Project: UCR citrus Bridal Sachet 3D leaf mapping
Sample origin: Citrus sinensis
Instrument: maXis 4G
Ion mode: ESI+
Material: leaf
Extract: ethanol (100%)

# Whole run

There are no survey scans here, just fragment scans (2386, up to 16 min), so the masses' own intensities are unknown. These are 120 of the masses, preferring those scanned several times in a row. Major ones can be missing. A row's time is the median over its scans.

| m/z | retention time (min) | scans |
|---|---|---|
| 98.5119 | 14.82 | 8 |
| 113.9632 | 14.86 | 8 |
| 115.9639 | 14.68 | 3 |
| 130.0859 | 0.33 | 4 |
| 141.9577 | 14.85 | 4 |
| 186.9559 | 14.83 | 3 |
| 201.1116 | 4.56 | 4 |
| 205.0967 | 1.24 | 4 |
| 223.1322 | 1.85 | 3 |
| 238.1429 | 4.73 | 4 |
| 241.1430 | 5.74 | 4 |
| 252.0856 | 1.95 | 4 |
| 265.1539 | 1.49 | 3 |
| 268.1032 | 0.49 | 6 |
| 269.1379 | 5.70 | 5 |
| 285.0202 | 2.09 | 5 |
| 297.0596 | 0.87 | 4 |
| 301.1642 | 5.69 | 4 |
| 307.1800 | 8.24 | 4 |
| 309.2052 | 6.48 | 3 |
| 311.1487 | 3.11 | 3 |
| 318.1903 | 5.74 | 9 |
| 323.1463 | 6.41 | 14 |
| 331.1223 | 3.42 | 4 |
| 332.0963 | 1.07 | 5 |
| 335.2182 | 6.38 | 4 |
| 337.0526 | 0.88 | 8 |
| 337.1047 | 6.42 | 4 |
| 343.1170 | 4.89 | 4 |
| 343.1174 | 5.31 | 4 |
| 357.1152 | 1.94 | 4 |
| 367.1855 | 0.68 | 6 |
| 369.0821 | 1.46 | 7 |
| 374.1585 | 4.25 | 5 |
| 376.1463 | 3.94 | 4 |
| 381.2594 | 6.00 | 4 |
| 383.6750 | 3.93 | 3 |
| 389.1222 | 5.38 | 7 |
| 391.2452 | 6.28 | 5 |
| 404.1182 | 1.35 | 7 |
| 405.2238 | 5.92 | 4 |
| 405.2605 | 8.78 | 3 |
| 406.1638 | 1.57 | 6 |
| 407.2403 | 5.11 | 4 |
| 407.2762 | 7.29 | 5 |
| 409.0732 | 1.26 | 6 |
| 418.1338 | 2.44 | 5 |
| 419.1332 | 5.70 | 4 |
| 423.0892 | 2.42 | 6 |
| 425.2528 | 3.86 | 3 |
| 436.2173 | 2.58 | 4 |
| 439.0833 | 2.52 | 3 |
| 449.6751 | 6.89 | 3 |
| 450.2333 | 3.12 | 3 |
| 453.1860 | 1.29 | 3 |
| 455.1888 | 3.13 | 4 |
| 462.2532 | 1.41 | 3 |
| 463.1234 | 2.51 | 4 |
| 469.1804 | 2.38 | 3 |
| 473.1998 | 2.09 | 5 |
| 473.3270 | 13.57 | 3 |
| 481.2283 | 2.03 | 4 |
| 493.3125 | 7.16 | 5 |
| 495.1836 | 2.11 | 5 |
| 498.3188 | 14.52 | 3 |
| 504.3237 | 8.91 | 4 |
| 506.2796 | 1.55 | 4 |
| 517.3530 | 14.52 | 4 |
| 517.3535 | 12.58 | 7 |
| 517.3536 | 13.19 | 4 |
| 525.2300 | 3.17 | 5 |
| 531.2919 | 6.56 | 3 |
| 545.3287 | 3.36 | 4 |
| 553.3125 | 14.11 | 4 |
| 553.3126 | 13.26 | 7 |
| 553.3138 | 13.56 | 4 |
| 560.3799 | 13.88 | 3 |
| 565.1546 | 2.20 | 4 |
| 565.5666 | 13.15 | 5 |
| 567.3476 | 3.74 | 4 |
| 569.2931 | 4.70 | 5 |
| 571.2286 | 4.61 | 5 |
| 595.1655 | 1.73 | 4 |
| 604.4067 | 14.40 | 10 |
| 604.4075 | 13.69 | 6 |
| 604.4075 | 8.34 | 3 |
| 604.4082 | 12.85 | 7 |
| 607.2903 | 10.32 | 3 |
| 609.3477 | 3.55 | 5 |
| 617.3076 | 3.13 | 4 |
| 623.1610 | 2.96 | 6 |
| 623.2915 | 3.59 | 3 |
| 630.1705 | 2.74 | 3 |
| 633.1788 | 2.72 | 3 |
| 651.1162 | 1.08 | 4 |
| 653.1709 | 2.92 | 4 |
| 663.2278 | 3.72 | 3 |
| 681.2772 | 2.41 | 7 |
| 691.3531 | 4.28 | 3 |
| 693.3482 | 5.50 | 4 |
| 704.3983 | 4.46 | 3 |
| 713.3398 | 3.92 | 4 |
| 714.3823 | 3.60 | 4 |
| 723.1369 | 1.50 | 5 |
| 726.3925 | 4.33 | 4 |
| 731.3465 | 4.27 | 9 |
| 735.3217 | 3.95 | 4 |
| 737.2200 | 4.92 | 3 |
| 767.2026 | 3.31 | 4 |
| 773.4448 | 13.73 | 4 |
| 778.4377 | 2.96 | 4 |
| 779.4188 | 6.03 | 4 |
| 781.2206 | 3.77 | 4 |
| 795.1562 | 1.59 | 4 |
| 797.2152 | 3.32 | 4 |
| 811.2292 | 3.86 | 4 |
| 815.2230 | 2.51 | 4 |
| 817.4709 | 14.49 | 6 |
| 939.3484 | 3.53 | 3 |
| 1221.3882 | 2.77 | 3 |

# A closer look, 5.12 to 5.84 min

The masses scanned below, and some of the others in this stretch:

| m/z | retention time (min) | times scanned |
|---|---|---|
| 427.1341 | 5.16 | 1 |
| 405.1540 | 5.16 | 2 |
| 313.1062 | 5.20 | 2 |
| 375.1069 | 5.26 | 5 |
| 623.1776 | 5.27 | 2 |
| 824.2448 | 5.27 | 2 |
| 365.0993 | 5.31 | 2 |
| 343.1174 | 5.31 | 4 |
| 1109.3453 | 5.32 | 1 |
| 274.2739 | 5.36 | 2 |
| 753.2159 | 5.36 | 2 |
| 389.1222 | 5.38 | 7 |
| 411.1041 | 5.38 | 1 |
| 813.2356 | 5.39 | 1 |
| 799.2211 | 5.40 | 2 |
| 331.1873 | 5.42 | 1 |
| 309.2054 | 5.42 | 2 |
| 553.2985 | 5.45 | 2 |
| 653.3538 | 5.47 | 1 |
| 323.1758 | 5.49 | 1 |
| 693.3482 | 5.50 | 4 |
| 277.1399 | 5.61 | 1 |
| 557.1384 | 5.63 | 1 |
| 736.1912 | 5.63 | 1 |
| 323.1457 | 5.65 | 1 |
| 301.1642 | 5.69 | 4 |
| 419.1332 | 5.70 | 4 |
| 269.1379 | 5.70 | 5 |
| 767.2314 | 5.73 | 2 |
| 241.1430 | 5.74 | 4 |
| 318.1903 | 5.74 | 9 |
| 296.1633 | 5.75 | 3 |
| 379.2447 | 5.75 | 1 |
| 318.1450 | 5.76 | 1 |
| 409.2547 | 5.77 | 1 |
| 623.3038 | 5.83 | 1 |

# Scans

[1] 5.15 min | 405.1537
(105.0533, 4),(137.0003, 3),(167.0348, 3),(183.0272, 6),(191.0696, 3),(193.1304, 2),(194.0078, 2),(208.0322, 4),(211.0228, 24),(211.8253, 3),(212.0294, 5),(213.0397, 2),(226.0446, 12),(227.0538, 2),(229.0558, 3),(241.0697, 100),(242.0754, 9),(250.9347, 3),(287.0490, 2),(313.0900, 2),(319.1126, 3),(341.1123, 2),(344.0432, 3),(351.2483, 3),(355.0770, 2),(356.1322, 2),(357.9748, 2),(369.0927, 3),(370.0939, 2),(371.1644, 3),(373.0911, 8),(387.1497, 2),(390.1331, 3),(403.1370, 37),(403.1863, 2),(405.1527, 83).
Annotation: Ion C21H25O8+, likely [M+H]+ of C21H24O8; structure open. Estimated probability 0.96.
Possible structures for C21H24O8 [M+H]+ (probability): Citromitin, COc1ccc(C2CC(=O)c3c(OC)c(OC)c(OC)c(OC)c3O2)cc1OC, p=41%; COc1c(C)cc(C2CC(=O)c3c(OC)c(OC)c(OC)c(OC)c3O2)cc1O, p=5%; COc1ccc(C=CC(=O)c2c(O)c(OC)c(OC)c(OC)c2OC)cc1OC, p=5%; other, p=49%
Peak formulas, by exact mass: 105.0533 = C4H9O3+; 183.0272 = C8H7O5+; 211.0228 = C9H7O6+; 241.0697 = C11H13O6+; 405.1527 = C21H25O8+ precursor

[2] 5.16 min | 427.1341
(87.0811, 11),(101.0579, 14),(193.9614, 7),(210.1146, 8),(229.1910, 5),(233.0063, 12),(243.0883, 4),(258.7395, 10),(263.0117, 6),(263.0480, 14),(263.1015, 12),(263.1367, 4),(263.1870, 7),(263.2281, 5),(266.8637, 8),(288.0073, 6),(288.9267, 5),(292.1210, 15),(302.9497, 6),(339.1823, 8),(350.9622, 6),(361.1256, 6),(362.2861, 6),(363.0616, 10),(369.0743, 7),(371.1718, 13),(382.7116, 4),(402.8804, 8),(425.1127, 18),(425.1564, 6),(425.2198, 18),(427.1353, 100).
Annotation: Appears at about the same time as scan 1, and the two masses fit one molecule, C21H24O8, as [M+H]+ there and [M+Na]+ here. The ion is then C21H24NaO8+.

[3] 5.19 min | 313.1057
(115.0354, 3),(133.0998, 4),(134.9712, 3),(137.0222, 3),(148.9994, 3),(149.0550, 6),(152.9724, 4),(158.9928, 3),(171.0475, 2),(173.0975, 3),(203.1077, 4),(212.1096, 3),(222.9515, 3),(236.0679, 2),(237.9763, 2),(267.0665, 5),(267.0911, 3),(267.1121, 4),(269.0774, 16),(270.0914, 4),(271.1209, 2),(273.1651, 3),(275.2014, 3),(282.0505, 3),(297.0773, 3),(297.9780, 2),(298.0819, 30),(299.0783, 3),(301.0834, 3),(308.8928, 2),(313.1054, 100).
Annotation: Ion C18H17O5+, likely [M+H]+ of C18H16O5; structure open. Estimated probability 0.84.
Peak formulas, by exact mass: 133.0998 = C10H13+; 137.0222 = C7H5O3+; 267.0665 = C16H11O4+; 269.0774 = C16H13O4+; 297.0773 = C17H13O5+; 313.1054 = C18H17O5+ precursor

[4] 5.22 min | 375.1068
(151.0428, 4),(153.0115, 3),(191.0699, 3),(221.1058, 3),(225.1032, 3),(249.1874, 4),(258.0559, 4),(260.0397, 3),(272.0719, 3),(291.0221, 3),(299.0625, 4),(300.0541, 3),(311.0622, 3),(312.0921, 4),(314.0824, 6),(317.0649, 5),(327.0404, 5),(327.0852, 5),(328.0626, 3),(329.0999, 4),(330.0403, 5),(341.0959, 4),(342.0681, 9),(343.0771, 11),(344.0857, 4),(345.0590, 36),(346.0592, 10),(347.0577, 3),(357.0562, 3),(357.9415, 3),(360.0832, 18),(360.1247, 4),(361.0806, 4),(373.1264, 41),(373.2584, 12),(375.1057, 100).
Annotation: Ion C19H19O8+, likely [M+H]+ of C19H18O8; structure open.

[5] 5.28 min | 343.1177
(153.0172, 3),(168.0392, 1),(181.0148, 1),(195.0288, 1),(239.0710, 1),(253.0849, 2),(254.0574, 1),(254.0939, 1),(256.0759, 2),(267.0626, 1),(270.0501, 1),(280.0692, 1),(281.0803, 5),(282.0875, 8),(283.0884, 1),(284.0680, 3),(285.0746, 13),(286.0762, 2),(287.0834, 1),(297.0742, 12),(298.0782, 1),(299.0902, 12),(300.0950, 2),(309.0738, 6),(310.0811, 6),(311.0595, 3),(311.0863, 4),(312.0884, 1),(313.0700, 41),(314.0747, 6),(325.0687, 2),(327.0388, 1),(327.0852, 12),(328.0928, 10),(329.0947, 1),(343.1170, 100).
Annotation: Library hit: Scutellarein tetramethyl ether; C19H18O6; [M+H]+; COc1ccc(-c2cc(=O)c3c(OC)c(OC)c(OC)cc3o2)cc1. (Flavonoids).
Peak formulas, by exact mass: 153.0172 = C7H5O4+; 195.0288 = C9H7O5+; 239.0710 = C15H11O3+; 253.0849 = C16H13O3+; 267.0626 = C16H11O4+; 281.0803 = C17H13O4+; 285.0746 = C16H13O5+; 297.0742 = C17H13O5+; 299.0902 = C17H15O5+; 309.0738 = C18H13O5+; 313.0700 = C17H13O6+; 327.0852 = C18H15O6+; 343.1170 = C19H19O6+ precursor

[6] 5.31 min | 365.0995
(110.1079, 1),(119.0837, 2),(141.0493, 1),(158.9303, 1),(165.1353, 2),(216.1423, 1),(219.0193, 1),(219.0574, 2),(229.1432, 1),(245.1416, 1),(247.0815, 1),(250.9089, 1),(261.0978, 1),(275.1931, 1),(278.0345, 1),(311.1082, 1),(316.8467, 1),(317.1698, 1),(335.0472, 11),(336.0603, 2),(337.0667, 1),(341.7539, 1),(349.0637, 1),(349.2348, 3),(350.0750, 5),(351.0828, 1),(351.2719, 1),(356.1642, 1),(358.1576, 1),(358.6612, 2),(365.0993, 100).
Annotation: Elutes with scan 5, and the two masses fit one molecule, C19H18O6, as [M+H]+ there and [M+Na]+ here. So this ion is probably C19H18NaO6+.

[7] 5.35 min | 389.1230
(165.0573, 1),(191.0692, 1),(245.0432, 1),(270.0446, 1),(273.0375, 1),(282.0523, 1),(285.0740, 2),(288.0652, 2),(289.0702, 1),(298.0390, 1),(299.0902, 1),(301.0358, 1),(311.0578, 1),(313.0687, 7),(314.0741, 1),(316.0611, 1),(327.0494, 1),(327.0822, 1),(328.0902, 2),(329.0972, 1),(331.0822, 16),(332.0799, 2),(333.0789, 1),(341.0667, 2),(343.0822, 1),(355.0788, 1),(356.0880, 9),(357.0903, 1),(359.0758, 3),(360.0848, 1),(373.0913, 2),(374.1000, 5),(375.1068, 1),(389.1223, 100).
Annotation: Tentative: Artemetin (C20H20O8, [M+H]+), c1(=O)c(OC)c(-c2ccc(OC)c(OC)c2)oc2cc(OC)c(OC)c(O)c12, or a close isomer. Class: Phenylpropanoids and polyketides > Flavonoids.
Peak formulas, by exact mass: 285.0740 = C16H13O5+; 299.0902 = C17H15O5+; 313.0687 = C17H13O6+; 327.0494 = C17H11O7+; 327.0822 = C18H15O6+; 331.0822 = C17H15O7+; 341.0667 = C18H13O7+; 343.0822 = C18H15O7+; 355.0788 = C19H15O7+; 359.0758 = C18H15O8+; 373.0913 = C19H17O8+; 389.1223 = C20H21O8+ precursor

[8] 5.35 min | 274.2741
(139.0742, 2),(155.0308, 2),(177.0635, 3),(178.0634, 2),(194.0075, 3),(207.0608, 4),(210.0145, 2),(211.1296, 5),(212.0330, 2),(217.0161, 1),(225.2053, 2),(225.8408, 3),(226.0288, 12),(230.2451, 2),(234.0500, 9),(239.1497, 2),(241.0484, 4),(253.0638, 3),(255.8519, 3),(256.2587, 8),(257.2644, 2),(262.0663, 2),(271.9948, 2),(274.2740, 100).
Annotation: Ion formula probably C16H36NO2+. This scan alone may not settle the call.

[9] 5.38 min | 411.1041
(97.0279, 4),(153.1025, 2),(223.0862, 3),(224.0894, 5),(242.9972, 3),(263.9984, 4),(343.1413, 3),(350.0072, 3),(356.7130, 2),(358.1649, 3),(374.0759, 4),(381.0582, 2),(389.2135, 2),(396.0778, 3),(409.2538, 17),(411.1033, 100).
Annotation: Appears at about the same time as scan 7, and together they fit one molecule, C20H20O8, as [M+H]+ there and [M+Na]+ here. The ion is then C20H20NaO8+.

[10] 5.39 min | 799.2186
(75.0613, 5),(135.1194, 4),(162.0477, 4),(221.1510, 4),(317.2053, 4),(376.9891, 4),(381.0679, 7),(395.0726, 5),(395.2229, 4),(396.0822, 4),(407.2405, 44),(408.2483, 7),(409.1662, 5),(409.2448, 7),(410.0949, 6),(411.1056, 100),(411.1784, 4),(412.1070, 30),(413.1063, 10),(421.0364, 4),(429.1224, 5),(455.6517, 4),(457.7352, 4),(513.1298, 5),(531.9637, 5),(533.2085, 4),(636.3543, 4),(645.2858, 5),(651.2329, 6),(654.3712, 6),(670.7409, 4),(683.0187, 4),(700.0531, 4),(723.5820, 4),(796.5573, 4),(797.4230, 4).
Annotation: Comes out with scan 7, and together they fit one molecule, C20H20O8, as [M+H]+ there and [2M+Na]+ here. That would make the ion C40H40NaO16+.

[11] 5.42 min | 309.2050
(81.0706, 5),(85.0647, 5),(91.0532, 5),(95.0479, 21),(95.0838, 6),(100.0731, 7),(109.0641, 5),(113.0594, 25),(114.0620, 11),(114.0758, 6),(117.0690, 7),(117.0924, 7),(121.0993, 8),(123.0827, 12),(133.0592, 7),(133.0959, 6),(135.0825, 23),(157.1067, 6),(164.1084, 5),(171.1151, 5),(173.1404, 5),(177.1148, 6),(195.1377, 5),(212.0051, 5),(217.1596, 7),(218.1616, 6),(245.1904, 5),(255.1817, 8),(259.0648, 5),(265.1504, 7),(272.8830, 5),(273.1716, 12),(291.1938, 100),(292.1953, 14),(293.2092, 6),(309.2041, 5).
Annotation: Ion formula probably C18H29O4+. Estimated probability 0.60.
Peak formulas, by exact mass: 81.0706 = C6H9+; 85.0647 = C5H9O+; 91.0532 = C7H7+; 95.0479 = C6H7O+; 95.0838 = C7H11+; 109.0641 = C7H9O+; 113.0594 = C6H9O2+; 117.0690 = C9H9+; 121.0993 = C9H13+; 195.1377 = C12H19O2+; 217.1596 = C15H21O+; 245.1904 = C17H25O+; 291.1938 = C18H27O3+; 309.2041 = C18H29O4+ precursor

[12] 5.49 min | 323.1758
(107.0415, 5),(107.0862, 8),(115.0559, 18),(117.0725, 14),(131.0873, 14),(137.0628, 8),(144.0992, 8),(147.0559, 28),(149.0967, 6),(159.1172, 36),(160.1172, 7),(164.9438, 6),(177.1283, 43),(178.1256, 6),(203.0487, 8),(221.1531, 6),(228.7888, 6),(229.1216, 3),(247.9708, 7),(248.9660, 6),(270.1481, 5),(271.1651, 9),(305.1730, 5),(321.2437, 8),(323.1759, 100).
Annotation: Ion formula probably C20H23N2O2+.

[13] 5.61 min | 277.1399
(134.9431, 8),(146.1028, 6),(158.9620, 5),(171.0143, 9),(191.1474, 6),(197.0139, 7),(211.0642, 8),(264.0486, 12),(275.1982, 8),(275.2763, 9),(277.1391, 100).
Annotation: Ion formula probably C14H22NaO4+. Another ion of the same compound would help confirm this.

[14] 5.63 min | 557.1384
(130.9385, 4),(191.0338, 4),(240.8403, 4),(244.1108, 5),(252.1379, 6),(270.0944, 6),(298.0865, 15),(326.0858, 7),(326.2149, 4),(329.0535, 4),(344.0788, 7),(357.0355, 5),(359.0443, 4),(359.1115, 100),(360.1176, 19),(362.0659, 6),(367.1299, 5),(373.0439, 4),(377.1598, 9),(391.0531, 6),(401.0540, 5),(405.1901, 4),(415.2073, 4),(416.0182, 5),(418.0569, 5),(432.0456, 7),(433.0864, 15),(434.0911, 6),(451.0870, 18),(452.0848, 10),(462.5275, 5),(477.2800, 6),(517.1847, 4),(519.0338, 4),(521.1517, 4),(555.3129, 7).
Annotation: Ion formula probably C26H30KO11+. This scan alone may not settle the call. Estimated probability 0.72.
Peak formulas, by exact mass: 191.0338 = C10H7O4+; 329.0535 = C19H14KO3+; 357.0355 = C16H14KO7+; 377.1598 = C20H25O7+; 391.0531 = C20H16KO6+

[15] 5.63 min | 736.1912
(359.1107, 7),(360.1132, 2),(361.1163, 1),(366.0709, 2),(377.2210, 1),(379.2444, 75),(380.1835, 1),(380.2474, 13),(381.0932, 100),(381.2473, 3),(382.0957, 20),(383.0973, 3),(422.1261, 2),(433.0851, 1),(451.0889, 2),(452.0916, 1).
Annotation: Tentative formulas, best first: C29H38NO21+, score 0.11. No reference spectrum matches.

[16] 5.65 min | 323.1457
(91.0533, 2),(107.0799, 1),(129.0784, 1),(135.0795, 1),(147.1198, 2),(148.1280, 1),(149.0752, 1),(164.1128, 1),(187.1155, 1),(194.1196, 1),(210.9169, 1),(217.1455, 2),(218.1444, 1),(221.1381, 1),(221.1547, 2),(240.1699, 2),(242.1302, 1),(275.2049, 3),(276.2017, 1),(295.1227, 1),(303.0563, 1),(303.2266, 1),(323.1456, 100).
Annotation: The ion is C15H24NaO6+. Another ion of the same compound would help confirm this.

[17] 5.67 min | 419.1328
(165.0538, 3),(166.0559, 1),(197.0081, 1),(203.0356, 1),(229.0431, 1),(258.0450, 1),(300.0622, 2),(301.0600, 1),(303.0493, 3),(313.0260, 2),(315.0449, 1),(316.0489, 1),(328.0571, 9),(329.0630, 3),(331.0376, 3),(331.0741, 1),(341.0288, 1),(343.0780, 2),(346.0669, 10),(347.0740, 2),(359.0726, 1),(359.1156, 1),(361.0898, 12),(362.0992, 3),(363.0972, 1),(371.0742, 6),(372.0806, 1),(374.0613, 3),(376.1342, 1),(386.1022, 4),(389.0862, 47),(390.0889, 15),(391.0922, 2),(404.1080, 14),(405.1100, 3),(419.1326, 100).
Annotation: [M+H]+ of C21H22O9; a weak lead is 7-Hydroxy-3,3',4',5,6,8-hexamethoxyflavone, COc1ccc(-c2oc3c(OC)c(O)c(OC)c(OC)c3c(=O)c2OC)cc1OC or something close to it. Estimated probability 0.53. Class: Flavonoids.
Peak formulas, by exact mass: 165.0538 = C9H9O3+; 303.0493 = C15H11O7+; 361.0898 = C18H17O8+; 371.0742 = C19H15O8+; 389.0862 = C19H17O9+; 419.1326 = C21H23O9+ precursor

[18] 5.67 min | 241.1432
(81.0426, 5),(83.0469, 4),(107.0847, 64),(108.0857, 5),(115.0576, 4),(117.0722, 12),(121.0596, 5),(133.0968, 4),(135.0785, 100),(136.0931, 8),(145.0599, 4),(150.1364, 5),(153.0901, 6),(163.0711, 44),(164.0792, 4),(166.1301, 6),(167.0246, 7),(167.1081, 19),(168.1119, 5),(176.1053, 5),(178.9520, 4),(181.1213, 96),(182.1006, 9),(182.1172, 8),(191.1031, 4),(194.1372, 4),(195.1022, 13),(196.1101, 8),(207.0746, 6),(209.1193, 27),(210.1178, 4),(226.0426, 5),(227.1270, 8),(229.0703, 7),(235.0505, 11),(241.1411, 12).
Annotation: The ion is C13H21O4+. This scan alone may not settle the call. Estimated probability 0.94.
Peak formulas, by exact mass: 107.0847 = C8H11+; 135.0785 = C9H11O+; 153.0901 = C9H13O2+; 181.1213 = C11H17O2+; 195.1022 = C11H15O3+; 227.1270 = C12H19O4+; 241.1411 = C13H21O4+ precursor

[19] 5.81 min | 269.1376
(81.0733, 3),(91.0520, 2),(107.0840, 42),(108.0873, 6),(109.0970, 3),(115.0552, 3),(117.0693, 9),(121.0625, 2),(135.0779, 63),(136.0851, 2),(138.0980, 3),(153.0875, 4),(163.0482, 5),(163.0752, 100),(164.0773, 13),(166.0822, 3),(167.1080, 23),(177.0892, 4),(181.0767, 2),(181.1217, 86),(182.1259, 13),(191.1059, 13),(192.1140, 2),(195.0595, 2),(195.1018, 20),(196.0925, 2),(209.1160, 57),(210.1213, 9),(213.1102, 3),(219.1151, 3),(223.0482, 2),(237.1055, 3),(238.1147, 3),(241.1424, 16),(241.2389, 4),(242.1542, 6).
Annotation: The ion is C14H21O5+. Estimated probability 1.00.
Peak formulas, by exact mass: 107.0840 = C8H11+; 117.0693 = C9H9+; 163.0752 = C10H11O2+; 181.1217 = C11H17O2+; 191.1059 = C12H15O2+; 195.1018 = C11H15O3+; 209.1160 = C12H17O3+; 241.1424 = C13H21O4+

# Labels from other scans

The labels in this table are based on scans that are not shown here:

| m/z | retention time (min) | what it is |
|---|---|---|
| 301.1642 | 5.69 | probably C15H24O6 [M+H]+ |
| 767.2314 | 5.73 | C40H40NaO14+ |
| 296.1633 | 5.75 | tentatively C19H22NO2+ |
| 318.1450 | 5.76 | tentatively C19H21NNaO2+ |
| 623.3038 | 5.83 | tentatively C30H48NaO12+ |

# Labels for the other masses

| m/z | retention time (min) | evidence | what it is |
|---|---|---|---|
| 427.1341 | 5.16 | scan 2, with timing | probably [M+Na]+ of the molecule that gives 405.1540 (C21H24O8) |
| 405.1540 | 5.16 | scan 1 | probably C21H24O8 [M+H]+ |
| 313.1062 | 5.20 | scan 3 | probably C18H16O5 [M+H]+ |
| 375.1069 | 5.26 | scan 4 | probably C19H18O8 [M+H]+ |
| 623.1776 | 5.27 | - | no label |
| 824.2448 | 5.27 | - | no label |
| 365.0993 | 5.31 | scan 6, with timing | probably [M+Na]+ of the molecule that gives 343.1174 (putatively Scutellarein tetramethyl ether) |
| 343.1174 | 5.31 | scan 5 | putatively Scutellarein tetramethyl ether, C19H18O6 [M+H]+ |
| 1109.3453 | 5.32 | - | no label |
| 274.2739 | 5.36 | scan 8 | tentatively C16H36NO2+ |
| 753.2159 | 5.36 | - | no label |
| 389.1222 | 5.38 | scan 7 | tentatively Artemetin or an isomer, C20H20O8 [M+H]+ |
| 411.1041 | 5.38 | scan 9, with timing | probably [M+Na]+ of the molecule that gives 389.1222 (tentatively Artemetin or an isomer) |
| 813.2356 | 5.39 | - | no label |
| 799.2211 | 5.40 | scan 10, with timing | probably [2M+Na]+ of the molecule that gives 389.1222 (tentatively Artemetin or an isomer) |
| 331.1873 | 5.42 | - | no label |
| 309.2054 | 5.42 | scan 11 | tentatively C18H29O4+ |
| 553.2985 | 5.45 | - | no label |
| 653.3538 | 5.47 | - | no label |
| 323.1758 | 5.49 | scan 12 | tentatively C20H23N2O2+ |
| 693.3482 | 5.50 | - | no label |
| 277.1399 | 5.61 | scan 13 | tentatively C14H22NaO4+ |
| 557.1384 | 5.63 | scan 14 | tentatively C26H30KO11+ |
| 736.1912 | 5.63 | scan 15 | no label |
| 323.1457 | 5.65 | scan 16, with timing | probably [M+Na]+ of the molecule that gives 301.1642 (C15H24O6) |
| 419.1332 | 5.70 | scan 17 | tentatively 7-Hydroxy-3,3',4',5,6,8-hexamethoxyflavone or an isomer, C21H22O9 [M+H]+ |
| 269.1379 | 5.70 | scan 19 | C14H21O5+ |
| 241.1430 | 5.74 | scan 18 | probably C13H21O4+ |
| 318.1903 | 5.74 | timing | probably [M+NH4]+ of the molecule that gives 301.1642 (C15H24O6) |
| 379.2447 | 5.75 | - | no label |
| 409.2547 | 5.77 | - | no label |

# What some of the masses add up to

- At 5.16 min, 2 masses probably come from one molecule, C21H24O8: 405.1540 [M+H]+ and 427.1341 [M+Na]+.
- At 5.31 min, 2 masses probably come from one molecule, putatively Scutellarein tetramethyl ether (C19H18O6): 343.1174 [M+H]+ and 365.0993 [M+Na]+.
- At 5.38 min, 3 masses probably come from one molecule, tentatively Artemetin or an isomer (C20H20O8): 389.1222 [M+H]+, 411.1041 [M+Na]+ and 799.2211 [2M+Na]+.
- At 5.69 min, 3 masses probably come from one molecule, C15H24O6: 301.1642 [M+H]+, 323.1457 [M+Na]+ and 318.1903 [M+NH4]+.